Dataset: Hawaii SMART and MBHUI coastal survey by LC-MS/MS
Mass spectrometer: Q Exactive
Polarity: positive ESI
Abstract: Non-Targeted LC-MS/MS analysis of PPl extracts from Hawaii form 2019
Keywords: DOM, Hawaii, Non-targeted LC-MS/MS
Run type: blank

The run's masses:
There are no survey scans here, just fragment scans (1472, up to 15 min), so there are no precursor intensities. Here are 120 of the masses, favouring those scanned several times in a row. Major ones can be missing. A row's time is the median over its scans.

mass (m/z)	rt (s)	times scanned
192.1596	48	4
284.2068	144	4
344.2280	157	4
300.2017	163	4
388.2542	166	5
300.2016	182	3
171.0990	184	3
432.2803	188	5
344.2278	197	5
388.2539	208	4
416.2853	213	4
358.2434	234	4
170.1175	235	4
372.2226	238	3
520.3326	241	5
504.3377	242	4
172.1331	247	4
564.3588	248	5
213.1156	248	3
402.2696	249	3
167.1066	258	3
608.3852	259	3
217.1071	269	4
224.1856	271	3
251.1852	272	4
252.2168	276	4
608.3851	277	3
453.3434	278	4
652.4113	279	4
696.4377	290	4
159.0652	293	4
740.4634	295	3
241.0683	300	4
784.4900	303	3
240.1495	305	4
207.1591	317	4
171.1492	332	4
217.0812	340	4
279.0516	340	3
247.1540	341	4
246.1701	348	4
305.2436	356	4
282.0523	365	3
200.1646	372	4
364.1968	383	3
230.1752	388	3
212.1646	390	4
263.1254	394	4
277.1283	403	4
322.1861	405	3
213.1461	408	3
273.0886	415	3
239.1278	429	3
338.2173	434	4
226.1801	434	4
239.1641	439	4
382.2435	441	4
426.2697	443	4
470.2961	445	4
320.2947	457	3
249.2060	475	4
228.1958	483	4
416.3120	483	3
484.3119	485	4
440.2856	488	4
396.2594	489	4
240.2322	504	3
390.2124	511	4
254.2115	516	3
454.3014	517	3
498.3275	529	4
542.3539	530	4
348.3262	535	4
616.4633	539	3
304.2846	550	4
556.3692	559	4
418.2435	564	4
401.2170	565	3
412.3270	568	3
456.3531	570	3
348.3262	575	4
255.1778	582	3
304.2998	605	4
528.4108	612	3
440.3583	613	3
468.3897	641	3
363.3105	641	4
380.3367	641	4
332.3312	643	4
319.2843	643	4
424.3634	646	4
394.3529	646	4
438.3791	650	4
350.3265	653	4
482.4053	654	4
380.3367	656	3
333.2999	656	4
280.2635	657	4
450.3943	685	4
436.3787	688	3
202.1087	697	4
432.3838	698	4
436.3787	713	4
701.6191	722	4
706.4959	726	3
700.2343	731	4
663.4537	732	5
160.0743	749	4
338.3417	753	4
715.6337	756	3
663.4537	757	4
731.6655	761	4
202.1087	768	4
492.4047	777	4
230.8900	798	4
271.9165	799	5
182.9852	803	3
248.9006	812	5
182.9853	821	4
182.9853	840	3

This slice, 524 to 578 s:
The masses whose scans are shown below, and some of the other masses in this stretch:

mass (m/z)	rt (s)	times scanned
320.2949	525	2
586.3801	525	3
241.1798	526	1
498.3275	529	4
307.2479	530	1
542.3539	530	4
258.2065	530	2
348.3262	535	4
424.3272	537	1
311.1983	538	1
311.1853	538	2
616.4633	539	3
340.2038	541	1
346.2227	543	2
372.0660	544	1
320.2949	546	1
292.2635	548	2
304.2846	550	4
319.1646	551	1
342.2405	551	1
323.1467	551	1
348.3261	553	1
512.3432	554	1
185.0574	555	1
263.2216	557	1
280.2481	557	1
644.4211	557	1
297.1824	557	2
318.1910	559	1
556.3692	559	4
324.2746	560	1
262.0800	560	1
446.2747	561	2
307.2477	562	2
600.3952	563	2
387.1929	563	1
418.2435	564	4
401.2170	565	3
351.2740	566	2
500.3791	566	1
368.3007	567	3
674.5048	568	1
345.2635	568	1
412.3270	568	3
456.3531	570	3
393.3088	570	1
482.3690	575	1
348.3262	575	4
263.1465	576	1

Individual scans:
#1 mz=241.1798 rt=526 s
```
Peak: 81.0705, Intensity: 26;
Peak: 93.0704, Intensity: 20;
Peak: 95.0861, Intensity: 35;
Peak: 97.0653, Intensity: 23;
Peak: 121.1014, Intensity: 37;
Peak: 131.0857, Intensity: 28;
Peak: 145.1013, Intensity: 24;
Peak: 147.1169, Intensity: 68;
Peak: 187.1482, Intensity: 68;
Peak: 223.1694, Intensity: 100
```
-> Tentatively the lipid FA 14:2;O (C14H24O3, [M+H]+). Confidence 0.51.
Fragment ions:
  m/z 81.0705 C6H9+ (C8H16O3 lost)
  m/z 93.0704 C7H9+ (C7H16O3 lost)
  m/z 95.0861 C7H11+ (C7H14O3 lost)
  m/z 97.0653 C6H9O+ (C8H16O2 lost)
  m/z 121.1014 C9H13+ (C5H12O3 lost)
  m/z 131.0857 C10H11+
  m/z 145.1013 C11H13+
  m/z 147.1169 C11H15+
  m/z 187.1482 C14H19+ (3 H2O lost)
  m/z 223.1694 C14H23O2+ (H2O lost)

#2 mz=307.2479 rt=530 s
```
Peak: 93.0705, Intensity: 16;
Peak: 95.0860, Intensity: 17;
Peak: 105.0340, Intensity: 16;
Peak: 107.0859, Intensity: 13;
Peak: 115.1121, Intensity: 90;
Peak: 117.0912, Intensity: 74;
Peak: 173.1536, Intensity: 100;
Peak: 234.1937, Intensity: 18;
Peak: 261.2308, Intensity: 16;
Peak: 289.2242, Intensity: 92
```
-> C16H35O5+; most likely C16H34O5 as [M+H]+. No structure assigned. This scan alone may not settle the call. Confidence 0.86.
Fragment ions:
  m/z 93.0705 C7H9+
  m/z 95.0860 C7H11+
  m/z 107.0859 C8H11+
  m/z 115.1121 C7H15O+ (C9H20O4 lost)
  m/z 117.0912 C6H13O2+ (C10H22O3 lost)
  m/z 173.1536 C10H21O2+ (C6H14O3 lost)
Candidates for C16H34O5 [M+H]+, with the chance of each:
  CCCCOCC(C)OCC(C)OCC(C)OCC(C)O (0.19)
  2-[2-[2-(2-butoxypropoxy)propoxy]propoxy]propan-1-ol, CCCCOC(C)COC(C)COC(C)COC(C)CO (0.06)
  not listed (0.75)

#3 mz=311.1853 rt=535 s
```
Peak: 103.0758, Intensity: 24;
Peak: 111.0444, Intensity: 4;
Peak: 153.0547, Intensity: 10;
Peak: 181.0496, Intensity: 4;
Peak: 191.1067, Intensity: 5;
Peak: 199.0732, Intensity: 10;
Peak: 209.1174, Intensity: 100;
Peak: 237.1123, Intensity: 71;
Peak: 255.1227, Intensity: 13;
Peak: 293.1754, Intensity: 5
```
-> C17H27O5+; most likely C17H26O5 as [M+H]+. No structure assigned. Confidence 0.82.
Fragment ions:
  m/z 103.0758 C5H11O2+
  m/z 111.0444 C6H7O2+
  m/z 153.0547 C8H9O3+ (C9H18O2 lost)
  m/z 191.1067 C12H15O2+ (C5H12O3 lost)
  m/z 209.1174 C12H17O3+ (C5H10O2 lost)
  m/z 237.1123 C13H17O4+ (C4H10O lost)
  m/z 255.1227 C13H19O5+ (C4H8 lost)
  m/z 293.1754 C17H25O4+ (H2O lost)

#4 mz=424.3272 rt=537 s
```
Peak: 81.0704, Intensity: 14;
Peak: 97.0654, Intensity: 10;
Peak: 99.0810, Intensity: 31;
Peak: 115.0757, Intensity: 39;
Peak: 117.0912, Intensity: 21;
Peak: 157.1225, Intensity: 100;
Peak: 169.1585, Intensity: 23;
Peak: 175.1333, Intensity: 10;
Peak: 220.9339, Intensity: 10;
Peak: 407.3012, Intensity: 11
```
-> Tentatively C=CCOCC(C)OCC(C)OCC(C)OCC(C)OCC(C)OCC(C)O (C21H42O7, [M+NH4]+). Confidence 0.61. Class: Organooxygen compounds.
Fragment ions:
  m/z 81.0704 C6H9+
  m/z 97.0654 C6H9O+
  m/z 99.0810 C6H11O+
  m/z 115.0757 C6H11O2+
  m/z 117.0912 C6H13O2+
  m/z 157.1225 C9H17O2+
  m/z 169.1585 C11H21O+
  m/z 175.1333 C9H19O3+
  m/z 407.3012 C21H43O7+ (NH3 lost)
Candidates for C21H42O7 [M+NH4]+, with the chance of each:
  C=CCOCC(C)OCC(C)OCC(C)OCC(C)OCC(C)OCC(C)O (0.61)
  not listed (0.39)

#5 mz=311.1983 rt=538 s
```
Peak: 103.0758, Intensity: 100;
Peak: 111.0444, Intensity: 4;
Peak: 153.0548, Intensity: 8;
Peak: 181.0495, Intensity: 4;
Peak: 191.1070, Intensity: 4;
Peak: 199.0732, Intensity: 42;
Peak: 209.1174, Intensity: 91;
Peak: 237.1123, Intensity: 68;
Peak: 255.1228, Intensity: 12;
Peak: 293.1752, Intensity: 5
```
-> Best ion formula, uncertain: C16H32KO3+. This ion alone may not settle the call.

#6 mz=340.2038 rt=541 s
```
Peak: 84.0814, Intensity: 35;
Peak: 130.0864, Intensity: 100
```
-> Best ion formula, uncertain: C19H31ClNO2+. Confidence 0.65.
Fragment ions:
  m/z 84.0814 C5H10N+
  m/z 130.0864 C6H12NO2+
Candidates for C19H30ClNO2 [M+H]+, with the chance of each:
  Makalika ester, C=C(CC=CC=CCl)CC(OC(=O)C1CCCN1C)C(C)(C)C (0.43)
  not listed (0.57)

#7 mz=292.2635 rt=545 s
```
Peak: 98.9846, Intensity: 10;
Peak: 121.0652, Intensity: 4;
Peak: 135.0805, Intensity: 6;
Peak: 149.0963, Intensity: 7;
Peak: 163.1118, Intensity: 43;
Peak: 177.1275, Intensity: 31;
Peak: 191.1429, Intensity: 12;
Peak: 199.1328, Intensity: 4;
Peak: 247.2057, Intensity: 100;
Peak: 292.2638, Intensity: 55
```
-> The ion is C19H34NO+. Confidence 1.00. Class: Benzene and substituted derivatives.
Fragment ions:
  m/z 135.0805 C9H11O+ (C10H23N lost)
  m/z 149.0963 C10H13O+ (C9H21N lost)
  m/z 163.1118 C11H15O+ (C8H19N lost)
  m/z 177.1275 C12H17O+ (C7H17N lost)
  m/z 191.1429 C13H19O+ (C6H15N lost)
  m/z 247.2057 C17H27O+ (C2H7N lost)
  m/z 292.2638 precursor

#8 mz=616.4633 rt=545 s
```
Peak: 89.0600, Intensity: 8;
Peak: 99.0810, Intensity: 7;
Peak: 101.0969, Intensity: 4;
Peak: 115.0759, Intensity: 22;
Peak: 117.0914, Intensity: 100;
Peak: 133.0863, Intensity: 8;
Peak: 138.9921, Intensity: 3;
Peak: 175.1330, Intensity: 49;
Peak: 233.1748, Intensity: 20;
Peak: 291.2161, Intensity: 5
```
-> [M+NH4]+ of C30H62O11: PPG (10), CC(O)COC(C)COC(C)COC(C)COC(C)COC(C)COC(C)COC(C)COC(C)COC(C)CO, or an isomer much like it. Confidence 0.93. Class: Organooxygen compounds.
Fragment ions:
  m/z 89.0600 C4H9O2+
  m/z 99.0810 C6H11O+
  m/z 101.0969 C6H13O+
  m/z 115.0759 C6H11O2+
  m/z 117.0914 C6H13O2+
  m/z 133.0863 C6H13O3+
  m/z 175.1330 C9H19O3+
  m/z 233.1748 C12H25O4+
Candidates for C30H62O11 [M+NH4]+, with the chance of each:
  PPG (10), CC(O)COC(C)COC(C)COC(C)COC(C)COC(C)COC(C)COC(C)COC(C)COC(C)CO (0.47)
  CC(O)COC(C)COC(C)COC(C)COC(C)COCC(C)OCC(C)OCC(C)OCC(C)OCC(C)O (0.10)
  not listed (0.43)

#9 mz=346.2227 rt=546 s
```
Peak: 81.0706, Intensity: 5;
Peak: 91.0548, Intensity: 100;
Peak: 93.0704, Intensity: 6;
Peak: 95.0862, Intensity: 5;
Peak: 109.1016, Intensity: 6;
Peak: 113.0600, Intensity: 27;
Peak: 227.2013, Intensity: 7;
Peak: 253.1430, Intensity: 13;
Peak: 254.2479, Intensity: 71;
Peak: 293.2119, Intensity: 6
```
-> Best ion formula, uncertain: C17H32NO6+. This scan alone may not settle the call. Confidence 0.75.
Fragment ions:
  m/z 81.0706 C6H9+
  m/z 91.0548 C7H7+
  m/z 93.0704 C7H9+
  m/z 95.0862 C7H11+
  m/z 109.1016 C8H13+
  m/z 113.0600 C6H9O2+
  m/z 227.2013 C14H27O2+ (C3H5NO4 lost)

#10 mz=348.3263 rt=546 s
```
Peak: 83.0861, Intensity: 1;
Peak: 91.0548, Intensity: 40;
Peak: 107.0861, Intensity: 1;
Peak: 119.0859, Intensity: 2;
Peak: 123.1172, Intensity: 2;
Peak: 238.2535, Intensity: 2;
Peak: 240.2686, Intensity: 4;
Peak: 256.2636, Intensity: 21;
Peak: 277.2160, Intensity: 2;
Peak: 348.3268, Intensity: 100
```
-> The ion is C23H42NO+. Confidence 1.00. Class: Benzene and substituted derivatives.
Fragment ions:
  m/z 91.0548 C7H7+
  m/z 123.1172 C9H15+
  m/z 240.2686 C16H34N+ (C7H8O lost)
  m/z 256.2636 C16H34NO+ (C7H8 lost)
  m/z 348.3268 precursor

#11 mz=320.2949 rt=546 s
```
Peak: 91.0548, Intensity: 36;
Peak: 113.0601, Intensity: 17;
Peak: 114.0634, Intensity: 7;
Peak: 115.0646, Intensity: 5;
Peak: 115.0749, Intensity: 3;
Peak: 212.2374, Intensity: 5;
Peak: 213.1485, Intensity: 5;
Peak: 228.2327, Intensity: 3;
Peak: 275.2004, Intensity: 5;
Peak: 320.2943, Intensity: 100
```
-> Tentatively benzyl-(2-hydroxydodecyl)-dimethylazanium, CCCCCCCCCCC(O)C[N+](C)(C)Cc1ccccc1 or a related isomer (C21H38NO, [M]+). Confidence 0.61.
Fragment ions:
  m/z 91.0548 C7H7+
  m/z 212.2374 C14H30N+ (C7H8O lost)
  m/z 228.2327 C14H30NO+ (C7H8 lost)
  m/z 320.2943 precursor

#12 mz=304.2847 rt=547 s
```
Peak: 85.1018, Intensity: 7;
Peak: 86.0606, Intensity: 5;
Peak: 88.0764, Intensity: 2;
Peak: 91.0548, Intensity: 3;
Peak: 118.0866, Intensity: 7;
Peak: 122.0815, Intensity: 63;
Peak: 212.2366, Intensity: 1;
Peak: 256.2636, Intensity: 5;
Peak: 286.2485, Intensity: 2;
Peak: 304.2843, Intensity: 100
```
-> The ion is C17H38NO3+. Confidence 0.99. Class: Organonitrogen compounds.
Fragment ions:
  m/z 85.1018 C6H13+
  m/z 86.0606 C4H8NO+
  m/z 91.0548 C7H7+
  m/z 118.0866 C5H12NO2+ (C12H26O lost)
  m/z 122.0815 C4H12NO3+ (C13H26 lost)
  m/z 256.2636 C16H34NO+ (CH4O2 lost)
  m/z 304.2843 precursor

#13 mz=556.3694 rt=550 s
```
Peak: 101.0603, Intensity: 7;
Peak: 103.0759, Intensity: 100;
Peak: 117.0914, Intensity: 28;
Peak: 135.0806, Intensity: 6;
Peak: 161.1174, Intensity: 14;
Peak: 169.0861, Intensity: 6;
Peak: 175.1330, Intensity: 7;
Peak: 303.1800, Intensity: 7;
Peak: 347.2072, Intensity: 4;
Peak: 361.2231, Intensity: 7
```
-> C26H54NO11+; most likely C26H50O11 as [M+NH4]+. No structure assigned. Confidence 0.94.
Fragment ions:
  m/z 101.0603 C5H9O2+
  m/z 103.0759 C5H11O2+
  m/z 117.0914 C6H13O2+
  m/z 135.0806 C9H11O+
  m/z 161.1174 C8H17O3+
  m/z 169.0861 C9H13O3+
  m/z 175.1330 C9H19O3+

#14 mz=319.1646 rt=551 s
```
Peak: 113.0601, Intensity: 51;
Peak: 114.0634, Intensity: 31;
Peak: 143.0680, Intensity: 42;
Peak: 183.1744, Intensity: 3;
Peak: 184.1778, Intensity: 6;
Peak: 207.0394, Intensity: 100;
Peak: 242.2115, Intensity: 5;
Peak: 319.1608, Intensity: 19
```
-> By mass alone: 113.0601 C6H9O2+. Tentative formulas, best first: C13H29NaO5P+, score 0.26.

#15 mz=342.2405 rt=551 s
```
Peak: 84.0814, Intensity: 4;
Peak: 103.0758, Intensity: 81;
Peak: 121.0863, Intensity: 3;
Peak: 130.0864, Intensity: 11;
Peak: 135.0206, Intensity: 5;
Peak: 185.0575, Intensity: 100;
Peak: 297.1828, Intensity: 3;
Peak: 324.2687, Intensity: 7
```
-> Best ion formula, uncertain: C17H37KNO3+. This ion alone may not settle the call. Confidence 0.87.
Fragment ions:
  m/z 103.0758 C5H11O2+
  m/z 130.0864 C6H12NO2+
  m/z 135.0206 C6H8KO+
  m/z 185.0575 C7H14KO3+ (C10H23N lost)

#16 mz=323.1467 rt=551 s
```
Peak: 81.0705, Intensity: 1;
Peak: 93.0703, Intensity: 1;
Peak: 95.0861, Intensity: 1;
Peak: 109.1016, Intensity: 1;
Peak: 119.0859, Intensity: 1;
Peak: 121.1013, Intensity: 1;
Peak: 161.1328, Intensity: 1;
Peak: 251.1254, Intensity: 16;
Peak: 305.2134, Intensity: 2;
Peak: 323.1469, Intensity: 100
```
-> Best ion formula, uncertain: C15H24NaO6+. This scan alone may not settle the call. Confidence 0.87.
Fragment ions:
  m/z 81.0705 C6H9+
  m/z 93.0703 C7H9+
  m/z 95.0861 C7H11+
  m/z 109.1016 C8H13+
  m/z 119.0859 C9H11+
  m/z 121.1013 C9H13+
  m/z 161.1328 C12H17+ (C3H7NaO6 lost)
  m/z 251.1254 C12H20NaO4+ (C3H4O2 lost)
  m/z 323.1469 precursor

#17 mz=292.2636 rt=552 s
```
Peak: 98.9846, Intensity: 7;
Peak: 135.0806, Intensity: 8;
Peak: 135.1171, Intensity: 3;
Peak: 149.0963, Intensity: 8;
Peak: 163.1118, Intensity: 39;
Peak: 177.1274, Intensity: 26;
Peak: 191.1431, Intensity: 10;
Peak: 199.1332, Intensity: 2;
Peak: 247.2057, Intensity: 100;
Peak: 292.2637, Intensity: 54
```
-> The ion is C19H34NO+. Confidence 1.00. Class: Benzene and substituted derivatives.
Fragment ions:
  m/z 135.0806 C9H11O+ (C10H23N lost)
  m/z 149.0963 C10H13O+ (C9H21N lost)
  m/z 163.1118 C11H15O+ (C8H19N lost)
  m/z 177.1274 C12H17O+ (C7H17N lost)
  m/z 191.1431 C13H19O+ (C6H15N lost)
  m/z 247.2057 C17H27O+ (C2H7N lost)
  m/z 292.2637 precursor

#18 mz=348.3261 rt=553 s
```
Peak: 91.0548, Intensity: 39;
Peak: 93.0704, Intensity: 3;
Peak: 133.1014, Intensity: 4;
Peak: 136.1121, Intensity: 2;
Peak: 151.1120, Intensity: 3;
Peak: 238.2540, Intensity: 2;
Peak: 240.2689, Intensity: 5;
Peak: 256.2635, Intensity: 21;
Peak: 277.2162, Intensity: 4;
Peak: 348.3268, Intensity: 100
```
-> The ion is C23H42NO+. Confidence 1.00. Class: Benzene and substituted derivatives.
Fragment ions:
  m/z 91.0548 C7H7+
  m/z 93.0704 C7H9+
  m/z 133.1014 C10H13+
  m/z 136.1121 C9H14N+
  m/z 151.1120 C10H15O+ (C13H27N lost)
  m/z 238.2540 C16H32N+ (C7H10O lost)
  m/z 240.2689 C16H34N+ (C7H8O lost)
  m/z 256.2635 C16H34NO+ (C7H8 lost)
  m/z 348.3268 precursor

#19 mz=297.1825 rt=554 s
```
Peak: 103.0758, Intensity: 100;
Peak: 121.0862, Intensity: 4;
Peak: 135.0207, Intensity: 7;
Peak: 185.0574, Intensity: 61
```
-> By mass alone: 103.0758 C5H11O2+. Tentative formulas, best first: C13H30O5P+, score 0.33.

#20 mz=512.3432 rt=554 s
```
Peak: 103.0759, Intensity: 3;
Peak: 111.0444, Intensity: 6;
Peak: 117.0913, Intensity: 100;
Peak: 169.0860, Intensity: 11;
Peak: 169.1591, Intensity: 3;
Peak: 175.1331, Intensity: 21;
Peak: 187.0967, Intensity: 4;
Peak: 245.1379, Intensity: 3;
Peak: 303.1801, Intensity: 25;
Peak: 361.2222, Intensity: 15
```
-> C24H50NO10+; most likely C24H46O10 as [M+NH4]+. No structure assigned. Confidence 0.95.
Fragment ions:
  m/z 111.0444 C6H7O2+
  m/z 117.0913 C6H13O2+
  m/z 169.0860 C9H13O3+
  m/z 175.1331 C9H19O3+
  m/z 187.0967 C9H15O4+

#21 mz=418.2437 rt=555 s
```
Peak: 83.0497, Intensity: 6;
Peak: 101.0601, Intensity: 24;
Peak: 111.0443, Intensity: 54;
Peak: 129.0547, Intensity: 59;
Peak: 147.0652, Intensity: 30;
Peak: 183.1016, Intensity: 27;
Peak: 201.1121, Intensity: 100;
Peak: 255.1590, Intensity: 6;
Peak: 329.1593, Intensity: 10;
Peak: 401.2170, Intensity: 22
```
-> The ion is C20H36NO8+. Confidence 1.00.
Fragment ions:
  m/z 83.0497 C5H7O+
  m/z 101.0601 C5H9O2+
  m/z 111.0443 C6H7O2+
  m/z 129.0547 C6H9O3+
  m/z 147.0652 C6H11O4+
  m/z 183.1016 C10H15O3+
  m/z 201.1121 C10H17O4+
  m/z 255.1590 C14H23O4+ (C6H13NO4 lost)

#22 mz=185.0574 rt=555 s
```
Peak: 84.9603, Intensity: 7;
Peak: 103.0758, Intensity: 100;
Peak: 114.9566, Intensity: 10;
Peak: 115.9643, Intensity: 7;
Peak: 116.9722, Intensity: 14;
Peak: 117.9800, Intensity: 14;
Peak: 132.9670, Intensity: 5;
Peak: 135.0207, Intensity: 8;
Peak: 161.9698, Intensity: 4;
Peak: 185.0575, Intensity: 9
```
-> By mass alone: 103.0758 C5H11O2+. Tentative formulas, best first: C5H14O5P+, score 0.42.

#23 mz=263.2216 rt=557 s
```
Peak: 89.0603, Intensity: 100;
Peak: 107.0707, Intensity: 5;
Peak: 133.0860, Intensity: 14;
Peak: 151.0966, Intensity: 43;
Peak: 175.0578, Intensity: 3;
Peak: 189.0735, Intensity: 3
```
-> [M+H]+ of C14H30O4, probably 2-[2-(2-octoxyethoxy)ethoxy]ethanol, CCCCCCCCOCCOCCOCCO. Confidence 0.77. Class: Organooxygen compounds.
Fragment ions:
  m/z 107.0707 C4H11O3+ (piece *OCCOCCO)
  m/z 151.0966 C6H15O4+ (piece *OCCOCCOCCO)
Candidates for C14H30O4 [M+H]+, with the chance of each:
  2-[2-(2-octoxyethoxy)ethoxy]ethanol, CCCCCCCCOCCOCCOCCO (0.77)
  2-[2-[2-(2-ethylhexoxy)ethoxy]ethoxy]ethanol, CCCCC(CC)COCCOCCOCCO (0.03)
  not listed (0.20)

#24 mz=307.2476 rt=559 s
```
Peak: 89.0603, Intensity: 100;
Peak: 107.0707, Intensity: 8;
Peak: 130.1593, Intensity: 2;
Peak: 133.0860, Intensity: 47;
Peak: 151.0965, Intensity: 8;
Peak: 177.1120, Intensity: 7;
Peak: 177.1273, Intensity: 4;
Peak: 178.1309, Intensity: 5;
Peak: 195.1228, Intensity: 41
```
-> The ion is C16H35O5+. Confidence 1.00.
Fragment ions:
  m/z 89.0603 C4H9O2+
  m/z 107.0707 C4H11O3+
  m/z 133.0860 C6H13O3+ (C10H22O2 lost)
  m/z 151.0965 C6H15O4+ (C10H20O lost)
  m/z 177.1120 C8H17O4+ (C8H18O lost)
  m/z 195.1228 C8H19O5+ (C8H16 lost)

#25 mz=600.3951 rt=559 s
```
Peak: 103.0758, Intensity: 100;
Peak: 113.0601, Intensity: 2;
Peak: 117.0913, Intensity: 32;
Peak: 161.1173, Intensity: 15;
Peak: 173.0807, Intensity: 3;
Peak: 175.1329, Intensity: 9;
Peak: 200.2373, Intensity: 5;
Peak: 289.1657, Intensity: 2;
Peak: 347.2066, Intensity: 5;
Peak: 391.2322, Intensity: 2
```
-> C28H58NO12+; most likely C28H54O12 as [M+NH4]+. No structure assigned. Confidence 0.99. Class: Organooxygen compounds.
Fragment ions:
  m/z 103.0758 C5H11O2+
  m/z 117.0913 C6H13O2+
  m/z 161.1173 C8H17O3+
  m/z 175.1329 C9H19O3+
  m/z 200.2373 C13H30N+

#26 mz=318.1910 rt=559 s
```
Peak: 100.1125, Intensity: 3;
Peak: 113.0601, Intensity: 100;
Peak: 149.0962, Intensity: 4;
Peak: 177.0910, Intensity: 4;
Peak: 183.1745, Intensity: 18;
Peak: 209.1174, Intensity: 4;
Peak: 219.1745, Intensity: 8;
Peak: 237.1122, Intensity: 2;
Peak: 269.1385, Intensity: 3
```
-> C15H28NO6+; most likely C15H24O6 as [M+NH4]+. No structure assigned. Confidence 0.93.
Fragment ions:
  m/z 113.0601 C6H9O2+
  m/z 183.1745 C12H23O+ (C3H5NO5 lost)
Candidates for C15H24O6 [M+NH4]+, with the chance of each:
  2-[2-(2-prop-2-enoyloxypropoxy)propoxy]propyl prop-2-enoate, C=CC(=O)OCC(C)OCC(C)OCC(C)OC(=O)C=C (0.07)
  C=C(C)C(=O)OCCOCCCOCCOC(=O)C(=C)C (0.04)
  not listed (0.89)

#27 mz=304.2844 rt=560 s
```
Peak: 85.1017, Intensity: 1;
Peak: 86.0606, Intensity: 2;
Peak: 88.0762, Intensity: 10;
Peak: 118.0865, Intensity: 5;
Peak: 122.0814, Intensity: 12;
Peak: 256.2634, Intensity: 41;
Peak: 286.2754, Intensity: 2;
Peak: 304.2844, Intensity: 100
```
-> Tentatively N,N-bis(2-hydroxyethyl)tridecan-1-amine oxide, CCCCCCCCCCCCC[N+]([O-])(CCO)CCO or a related isomer (C17H37NO3, [M+H]+). Confidence 0.67.
Fragment ions:
  m/z 86.0606 C4H8NO+
  m/z 88.0762 C4H10NO+
  m/z 118.0865 C5H12NO2+ (C12H26O lost)
  m/z 122.0814 C4H12NO3+ (C13H26 lost)
  m/z 256.2634 C16H34NO+ (CH4O2 lost)
  m/z 286.2754 C17H36NO2+ (H2O lost)
  m/z 304.2844 precursor

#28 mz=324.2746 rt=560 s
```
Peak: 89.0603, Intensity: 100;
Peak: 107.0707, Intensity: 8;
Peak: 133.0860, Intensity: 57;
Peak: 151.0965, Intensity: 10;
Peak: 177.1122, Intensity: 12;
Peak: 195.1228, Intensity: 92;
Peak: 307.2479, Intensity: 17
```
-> [M+NH4]+ of C16H34O5, probably CCCCCCCCOCCOCCOCCOCCO. Confidence 0.72. Class: Organooxygen compounds.
Fragment ions:
  m/z 89.0603 C4H9O2+ (piece *CCOCCO)
  m/z 107.0707 C4H11O3+ (piece *OCCOCCO)
  m/z 133.0860 C6H13O3+ (piece *CCOCCOCCO)
  m/z 151.0965 C6H15O4+ (piece *OCCOCCOCCO)
  m/z 177.1122 C8H17O4+ (piece *CCOCCOCCOCCO)
  m/z 195.1228 C8H19O5+ (piece *OCCOCCOCCOCCO)
Candidates for C16H34O5 [M+NH4]+, with the chance of each:
  CCCCCCCCOCCOCCOCCOCCO (0.72)
  not listed (0.28)

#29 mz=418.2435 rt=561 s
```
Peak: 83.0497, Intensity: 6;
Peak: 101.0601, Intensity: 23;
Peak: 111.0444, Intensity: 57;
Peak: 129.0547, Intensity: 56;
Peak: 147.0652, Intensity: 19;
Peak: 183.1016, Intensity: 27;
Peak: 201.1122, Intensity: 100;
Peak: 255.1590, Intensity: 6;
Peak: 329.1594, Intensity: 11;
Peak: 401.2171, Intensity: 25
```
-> The ion is C20H36NO8+. Confidence 1.00.
Fragment ions:
  m/z 83.0497 C5H7O+
  m/z 101.0601 C5H9O2+
  m/z 111.0444 C6H7O2+
  m/z 129.0547 C6H9O3+
  m/z 147.0652 C6H11O4+
  m/z 183.1016 C10H15O3+
  m/z 201.1122 C10H17O4+

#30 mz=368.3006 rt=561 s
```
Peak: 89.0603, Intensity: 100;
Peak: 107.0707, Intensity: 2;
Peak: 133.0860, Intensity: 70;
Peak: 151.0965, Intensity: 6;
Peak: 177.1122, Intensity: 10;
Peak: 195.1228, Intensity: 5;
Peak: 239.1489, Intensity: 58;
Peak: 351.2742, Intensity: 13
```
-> [M+NH4]+ of C18H38O6, probably 3,6,9,12,15-Pentaoxatricosan-1-ol, CCCCCCCCOCCOCCOCCOCCOCCO. Confidence 0.71. Class: Organooxygen compounds.
Fragment ions:
  m/z 89.0603 C4H9O2+ (piece *CCOCCO)
  m/z 133.0860 C6H13O3+ (piece *CCOCCOCCO)
  m/z 151.0965 C6H15O4+ (piece *OCCOCCOCCO)
  m/z 177.1122 C8H17O4+ (piece *CCOCCOCCOCCO)
  m/z 195.1228 C8H19O5+ (piece *OCCOCCOCCOCCO)
  m/z 239.1489 C10H23O6+ (piece *OCCOCCOCCOCCOCCO)
  m/z 351.2742 C18H39O6+ (NH3 lost)
Candidates for C18H38O6 [M+NH4]+, with the chance of each:
  3,6,9,12,15-Pentaoxatricosan-1-ol, CCCCCCCCOCCOCCOCCOCCOCCO (0.71)
  not listed (0.29)

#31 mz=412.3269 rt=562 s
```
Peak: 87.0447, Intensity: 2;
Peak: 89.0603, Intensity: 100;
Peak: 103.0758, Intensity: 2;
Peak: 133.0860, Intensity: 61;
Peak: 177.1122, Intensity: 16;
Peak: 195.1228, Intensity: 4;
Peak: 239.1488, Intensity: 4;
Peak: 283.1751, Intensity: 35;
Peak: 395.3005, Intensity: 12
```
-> C20H46NO7+; most likely C20H42O7 as [M+NH4]+. No structure assigned. Confidence 0.98. Class: Organooxygen compounds.
Fragment ions:
  m/z 89.0603 C4H9O2+
  m/z 133.0860 C6H13O3+
  m/z 177.1122 C8H17O4+
  m/z 239.1488 C10H23O6+ (C10H23NO lost)
  m/z 283.1751 C12H27O7+ (C8H19N lost)
  m/z 395.3005 C20H43O7+ (NH3 lost)
Candidates for C20H42O7 [M+NH4]+, with the chance of each:
  CCCCCCCCOCCOCCOCCOCCOCCOCCO (0.38)
  CCCCC(CC)COCCOCCOCCOCCOCCOCCO (0.04)
  not listed (0.58)

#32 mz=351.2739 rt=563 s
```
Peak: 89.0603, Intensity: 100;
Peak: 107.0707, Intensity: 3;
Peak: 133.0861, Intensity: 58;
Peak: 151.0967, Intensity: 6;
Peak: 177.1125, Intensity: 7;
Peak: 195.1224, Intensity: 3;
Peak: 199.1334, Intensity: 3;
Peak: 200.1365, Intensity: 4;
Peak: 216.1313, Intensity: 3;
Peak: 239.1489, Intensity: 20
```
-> Comes out with scan 30, and the two masses fit one molecule, C18H38O6, as [M+NH4]+ there and [M+H]+ here. So this ion is probably C18H39O6+.
Fragment ions:
  m/z 89.0603 C4H9O2+
  m/z 133.0861 C6H13O3+
  m/z 151.0967 C6H15O4+
  m/z 177.1125 C8H17O4+ (C10H22O2 lost)
  m/z 239.1489 C10H23O6+ (C8H16 lost)
Candidates for C18H38O6 [M+H]+, with the chance of each:
  3,6,9,12,15-Pentaoxatricosan-1-ol, CCCCCCCCOCCOCCOCCOCCOCCO (0.50)
  CCCCCC(CC)OCCOCCOCCOCCOCCO (0.04)
  not listed (0.46)

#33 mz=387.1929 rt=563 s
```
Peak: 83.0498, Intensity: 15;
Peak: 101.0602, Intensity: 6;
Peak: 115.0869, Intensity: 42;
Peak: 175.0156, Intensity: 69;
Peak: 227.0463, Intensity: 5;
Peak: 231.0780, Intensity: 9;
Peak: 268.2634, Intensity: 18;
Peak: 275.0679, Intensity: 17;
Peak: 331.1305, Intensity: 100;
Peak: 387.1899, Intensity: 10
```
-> Best ion formula, uncertain: C21H27N2O5+. This scan alone may not settle the call. Confidence 0.65.
Fragment ions:
  m/z 83.0498 C5H7O+
  m/z 101.0602 C5H9O2+
  m/z 115.0869 C5H11N2O+
  m/z 227.0463 C12H7N2O3+ (C9H20O2 lost)
  m/z 231.0780 C12H11N2O3+ (C9H16O2 lost)
  m/z 275.0679 C13H11N2O5+ (C8H16 lost)
  m/z 331.1305 C17H19N2O5+ (C4H8 lost)
  m/z 387.1899 precursor

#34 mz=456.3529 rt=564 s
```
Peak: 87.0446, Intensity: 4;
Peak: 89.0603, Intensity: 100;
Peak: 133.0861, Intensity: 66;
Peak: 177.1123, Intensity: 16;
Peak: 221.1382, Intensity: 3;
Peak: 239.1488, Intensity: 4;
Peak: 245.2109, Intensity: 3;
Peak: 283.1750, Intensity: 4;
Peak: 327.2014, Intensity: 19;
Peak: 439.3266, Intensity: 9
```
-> C22H50NO8+; most likely C22H46O8 as [M+NH4]+. No structure assigned. Confidence 0.98. Class: Organooxygen compounds.
Fragment ions:
  m/z 89.0603 C4H9O2+
  m/z 133.0861 C6H13O3+
  m/z 177.1123 C8H17O4+
  m/z 239.1488 C10H23O6+
  m/z 327.2014 C14H31O8+ (C8H19N lost)
Candidates for C22H46O8 [M+NH4]+, with the chance of each:
  CCCCCCCCOCCOCCOCCOCCOCCOCCOCCO (0.47)
  CCCCC(CC)COCCOCCOCCOCCOCCOCCOCCO (0.09)
  not listed (0.44)

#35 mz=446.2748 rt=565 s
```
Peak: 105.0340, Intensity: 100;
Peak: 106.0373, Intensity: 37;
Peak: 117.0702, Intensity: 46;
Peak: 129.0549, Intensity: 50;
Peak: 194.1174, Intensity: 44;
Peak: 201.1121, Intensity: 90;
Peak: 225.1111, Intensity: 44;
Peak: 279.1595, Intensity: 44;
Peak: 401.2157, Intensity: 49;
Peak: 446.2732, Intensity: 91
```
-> By mass alone: 129.0549 C6H9O3+, 117.0702 C9H9+.

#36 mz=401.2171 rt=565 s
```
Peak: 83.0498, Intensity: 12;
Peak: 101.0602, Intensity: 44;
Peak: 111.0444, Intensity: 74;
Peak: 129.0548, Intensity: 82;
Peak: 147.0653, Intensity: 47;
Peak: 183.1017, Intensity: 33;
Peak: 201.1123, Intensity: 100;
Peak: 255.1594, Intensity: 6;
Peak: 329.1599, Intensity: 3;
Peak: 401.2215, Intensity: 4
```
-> The ion is C20H33O8+. Confidence 1.00. Class: Carboxylic acids and derivatives.
Fragment ions:
  m/z 83.0498 C5H7O+
  m/z 101.0602 C5H9O2+
  m/z 111.0444 C6H7O2+
  m/z 129.0548 C6H9O3+
  m/z 147.0653 C6H11O4+
  m/z 183.1017 C10H15O3+
  m/z 201.1123 C10H17O4+
  m/z 255.1594 C14H23O4+ (C6H10O4 lost)
  m/z 401.2215 precursor

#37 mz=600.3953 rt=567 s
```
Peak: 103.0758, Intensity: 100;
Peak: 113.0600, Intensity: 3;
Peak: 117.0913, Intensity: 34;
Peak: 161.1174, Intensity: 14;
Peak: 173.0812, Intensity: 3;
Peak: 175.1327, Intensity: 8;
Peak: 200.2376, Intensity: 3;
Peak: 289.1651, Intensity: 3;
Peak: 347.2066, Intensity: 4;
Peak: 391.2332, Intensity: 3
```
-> C28H58NO12+; most likely C28H54O12 as [M+NH4]+. No structure assigned. Confidence 0.99. Class: Organooxygen compounds.
Fragment ions:
  m/z 103.0758 C5H11O2+
  m/z 117.0913 C6H13O2+
  m/z 161.1174 C8H17O3+
  m/z 175.1327 C9H19O3+

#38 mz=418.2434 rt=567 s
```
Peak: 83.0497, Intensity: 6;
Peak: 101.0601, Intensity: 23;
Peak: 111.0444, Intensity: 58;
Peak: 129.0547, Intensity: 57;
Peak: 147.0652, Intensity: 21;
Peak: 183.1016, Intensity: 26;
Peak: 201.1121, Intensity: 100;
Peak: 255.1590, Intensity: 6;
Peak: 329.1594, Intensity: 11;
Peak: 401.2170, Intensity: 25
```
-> The ion is C20H36NO8+. Confidence 1.00.
Fragment ions:
  m/z 83.0497 C5H7O+
  m/z 101.0601 C5H9O2+
  m/z 111.0444 C6H7O2+
  m/z 129.0547 C6H9O3+
  m/z 147.0652 C6H11O4+
  m/z 183.1016 C10H15O3+
  m/z 201.1121 C10H17O4+

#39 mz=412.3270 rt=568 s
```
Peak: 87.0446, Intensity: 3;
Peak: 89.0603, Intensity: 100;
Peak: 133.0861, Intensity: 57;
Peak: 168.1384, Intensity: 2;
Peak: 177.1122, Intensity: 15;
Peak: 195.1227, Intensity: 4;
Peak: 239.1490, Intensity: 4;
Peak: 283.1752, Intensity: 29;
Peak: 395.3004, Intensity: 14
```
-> C20H46NO7+; most likely C20H42O7 as [M+NH4]+. No structure assigned. Confidence 0.98. Class: Organooxygen compounds.
Fragment ions:
  m/z 89.0603 C4H9O2+
  m/z 133.0861 C6H13O3+
  m/z 177.1122 C8H17O4+
  m/z 283.1752 C12H27O7+ (C8H19N lost)
  m/z 395.3004 C20H43O7+ (NH3 lost)
Candidates for C20H42O7 [M+NH4]+, with the chance of each:
  CCCCCCCCOCCOCCOCCOCCOCCOCCO (0.38)
  CCCCC(CC)COCCOCCOCCOCCOCCOCCO (0.04)
  not listed (0.58)

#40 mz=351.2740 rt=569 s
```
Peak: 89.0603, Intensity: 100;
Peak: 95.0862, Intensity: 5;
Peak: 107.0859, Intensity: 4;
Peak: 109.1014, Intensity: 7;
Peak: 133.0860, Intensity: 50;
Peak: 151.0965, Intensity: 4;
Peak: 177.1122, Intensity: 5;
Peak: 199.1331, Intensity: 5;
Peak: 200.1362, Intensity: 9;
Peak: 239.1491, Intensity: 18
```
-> Appears at about the same time as scan 30, and together they fit one molecule, C18H38O6, as [M+NH4]+ there and [M+H]+ here. The ion is then C18H39O6+.
Fragment ions:
  m/z 89.0603 C4H9O2+
  m/z 95.0862 C7H11+
  m/z 107.0859 C8H11+
  m/z 109.1014 C8H13+
  m/z 133.0860 C6H13O3+
  m/z 151.0965 C6H15O4+
  m/z 177.1122 C8H17O4+ (C10H22O2 lost)
  m/z 239.1491 C10H23O6+ (C8H16 lost)
Candidates for C18H38O6 [M+H]+, with the chance of each:
  3,6,9,12,15-Pentaoxatricosan-1-ol, CCCCCCCCOCCOCCOCCOCCOCCO (0.50)
  CCCCCC(CC)OCCOCCOCCOCCOCCO (0.04)
  not listed (0.46)

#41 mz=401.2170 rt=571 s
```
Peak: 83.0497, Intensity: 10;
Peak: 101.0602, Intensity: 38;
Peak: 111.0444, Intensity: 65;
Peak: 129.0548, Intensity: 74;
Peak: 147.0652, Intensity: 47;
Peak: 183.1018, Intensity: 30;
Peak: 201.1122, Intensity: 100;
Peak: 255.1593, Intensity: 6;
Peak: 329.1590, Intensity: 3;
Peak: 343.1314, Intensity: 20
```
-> The ion is C20H33O8+. Confidence 1.00. Class: Carboxylic acids and derivatives.
Fragment ions:
  m/z 83.0497 C5H7O+
  m/z 101.0602 C5H9O2+
  m/z 111.0444 C6H7O2+
  m/z 129.0548 C6H9O3+
  m/z 147.0652 C6H11O4+
  m/z 183.1018 C10H15O3+
  m/z 201.1122 C10H17O4+
  m/z 255.1593 C14H23O4+ (C6H10O4 lost)

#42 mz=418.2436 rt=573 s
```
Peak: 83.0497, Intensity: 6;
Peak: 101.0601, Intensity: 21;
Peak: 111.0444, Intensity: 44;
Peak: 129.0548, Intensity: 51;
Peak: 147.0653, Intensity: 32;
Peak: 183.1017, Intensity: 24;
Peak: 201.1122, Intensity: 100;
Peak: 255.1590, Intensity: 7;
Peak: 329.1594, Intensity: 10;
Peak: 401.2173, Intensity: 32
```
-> [M+NH4]+ of C20H32O8. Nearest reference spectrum (AA-BD)2 cylic, O=C1CCCCC(=O)OCCCCOC(=O)CCCCC(=O)OCCCCO1; the fit is partial, so an isomer is as likely.
Fragment ions:
  m/z 83.0497 C5H7O+
  m/z 101.0601 C5H9O2+
  m/z 111.0444 C6H7O2+
  m/z 129.0548 C6H9O3+
  m/z 147.0653 C6H11O4+
  m/z 183.1017 C10H15O3+
  m/z 201.1122 C10H17O4+
  m/z 255.1590 C14H23O4+ (C6H13NO4 lost)
  m/z 401.2173 C20H33O8+ (NH3 lost)

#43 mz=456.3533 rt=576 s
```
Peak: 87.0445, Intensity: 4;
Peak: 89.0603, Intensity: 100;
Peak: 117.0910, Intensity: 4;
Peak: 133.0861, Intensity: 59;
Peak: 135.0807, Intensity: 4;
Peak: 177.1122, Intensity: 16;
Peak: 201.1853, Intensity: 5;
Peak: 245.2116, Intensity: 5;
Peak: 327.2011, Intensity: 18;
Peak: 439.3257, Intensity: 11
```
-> C22H50NO8+; most likely C22H46O8 as [M+NH4]+. No structure assigned. Confidence 0.98.
Fragment ions:
  m/z 87.0445 C4H7O2+
  m/z 89.0603 C4H9O2+
  m/z 117.0910 C6H13O2+
  m/z 133.0861 C6H13O3+
  m/z 177.1122 C8H17O4+
  m/z 201.1853 C12H25O2+
  m/z 245.2116 C14H29O3+
Candidates for C22H46O8 [M+NH4]+, with the chance of each:
  CCCCCCCCOCCOCCOCCOCCOCCOCCOCCO (0.50)
  CCCCC(CC)COCCOCCOCCOCCOCCOCCOCCO (0.07)
  not listed (0.43)

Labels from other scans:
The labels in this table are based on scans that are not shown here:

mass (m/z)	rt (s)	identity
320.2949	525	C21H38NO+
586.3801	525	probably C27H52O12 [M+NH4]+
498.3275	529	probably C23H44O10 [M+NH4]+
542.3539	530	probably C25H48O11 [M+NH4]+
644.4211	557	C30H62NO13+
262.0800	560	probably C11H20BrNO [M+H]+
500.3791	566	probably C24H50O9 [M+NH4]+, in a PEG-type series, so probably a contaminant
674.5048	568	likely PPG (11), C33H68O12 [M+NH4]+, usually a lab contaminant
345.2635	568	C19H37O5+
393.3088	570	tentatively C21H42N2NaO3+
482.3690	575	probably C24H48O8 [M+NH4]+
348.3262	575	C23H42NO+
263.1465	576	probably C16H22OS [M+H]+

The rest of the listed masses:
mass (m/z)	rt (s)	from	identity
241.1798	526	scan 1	tentatively FA 14:2;O, C14H24O3 [M+H]+
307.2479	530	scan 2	probably C16H34O5 [M+H]+
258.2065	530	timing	probably [M+NH4]+ of the molecule that gives 241.1798 (tentatively FA 14:2;O)
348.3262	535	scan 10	C23H42NO+
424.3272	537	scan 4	tentatively C=CCOCC(C)OCC(C)OCC(C)OCC(C)OCC(C)OCC(C)O, C21H42O7 [M+NH4]+, usually a lab contaminant
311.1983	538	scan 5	tentatively C16H32KO3+
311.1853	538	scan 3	probably C17H26O5 [M+H]+
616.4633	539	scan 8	PPG (10) or an isomer, C30H62O11 [M+NH4]+, usually a lab contaminant
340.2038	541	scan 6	tentatively C19H31ClNO2+
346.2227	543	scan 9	tentatively C17H32NO6+
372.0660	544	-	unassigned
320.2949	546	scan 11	tentatively benzyl-(2-hydroxydodecyl)-dimethylazanium or an isomer, C21H38NO [M]+, usually a lab contaminant
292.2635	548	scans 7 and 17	C19H34NO+
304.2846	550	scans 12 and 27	tentatively N,N-bis(2-hydroxyethyl)tridecan-1-amine oxide or an isomer, C17H37NO3 [M+H]+, usually a lab contaminant
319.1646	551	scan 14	unassigned
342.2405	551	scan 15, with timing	probably [M+K]+ of the molecule that gives 304.2846 (C17H37NO3), usually a lab contaminant
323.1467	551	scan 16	tentatively C15H24NaO6+
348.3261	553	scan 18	C23H42NO+
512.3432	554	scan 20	probably C24H46O10 [M+NH4]+
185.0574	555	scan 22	unassigned
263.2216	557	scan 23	likely 2-[2-(2-octoxyethoxy)ethoxy]ethanol, C14H30O4 [M+H]+, usually a lab contaminant
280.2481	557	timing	probably [M+NH4]+ of the molecule that gives 263.2216 (likely 2-[2-(2-octoxyethoxy)ethoxy]ethanol), usually a lab contaminant
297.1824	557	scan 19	unassigned
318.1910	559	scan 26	probably C15H24O6 [M+NH4]+
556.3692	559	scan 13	probably C26H50O11 [M+NH4]+
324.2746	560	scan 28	likely CCCCCCCCOCCOCCOCCOCCO, C16H34O5 [M+NH4]+, usually a lab contaminant
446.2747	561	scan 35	unassigned
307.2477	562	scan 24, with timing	probably [M+H]+ of the molecule that gives 324.2746 (likely CCCCCCCCOCCOCCOCCOCCO), usually a lab contaminant
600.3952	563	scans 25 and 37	probably C28H54O12 [M+NH4]+
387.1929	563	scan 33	tentatively C21H27N2O5+
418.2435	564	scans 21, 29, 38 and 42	tentatively (AA-BD)2 cylic or an isomer, C20H32O8 [M+NH4]+, usually a lab contaminant
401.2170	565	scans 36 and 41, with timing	probably [M+H]+ of the molecule that gives 418.2435 (tentatively (AA-BD)2 cylic or an isomer), usually a lab contaminant
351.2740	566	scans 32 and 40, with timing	probably [M+H]+ of the molecule that gives 368.3007 (likely 3,6,9,12,15-Pentaoxatricosan-1-ol), usually a lab contaminant
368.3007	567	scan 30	likely 3,6,9,12,15-Pentaoxatricosan-1-ol, C18H38O6 [M+NH4]+, usually a lab contaminant
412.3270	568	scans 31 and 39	probably C20H42O7 [M+NH4]+, in a PEG-type series, so probably a contaminant
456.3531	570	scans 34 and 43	probably C22H46O8 [M+NH4]+, in a PEG-type series, so probably a contaminant

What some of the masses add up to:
- At 526 s, 2 masses probably come from one molecule, tentatively FA 14:2;O (C14H24O3): 241.1798 [M+H]+ and 258.2065 [M+NH4]+.
- At 550 s, 2 masses probably come from one molecule, tentatively N,N-bis(2-hydroxyethyl)tridecan-1-amine oxide or an isomer (C17H37NO3), usually a lab contaminant: 304.2846 [M+H]+ and 342.2405 [M+K]+.
- At 557 s, 2 masses probably come from one molecule, likely 2-[2-(2-octoxyethoxy)ethoxy]ethanol (C14H30O4), usually a lab contaminant: 263.2216 [M+H]+ and 280.2481 [M+NH4]+.
- At 560 s, 2 masses probably come from one molecule, likely CCCCCCCCOCCOCCOCCOCCO (C16H34O5), usually a lab contaminant: 324.2746 [M+NH4]+ and 307.2477 [M+H]+.
- At 564 s, 2 masses probably come from one molecule, tentatively (AA-BD)2 cylic or an isomer (C20H32O8), usually a lab contaminant: 418.2435 [M+NH4]+ and 401.2170 [M+H]+.
- At 567 s, 2 masses probably come from one molecule, likely 3,6,9,12,15-Pentaoxatricosan-1-ol (C18H38O6), usually a lab contaminant: 368.3007 [M+NH4]+ and 351.2740 [M+H]+.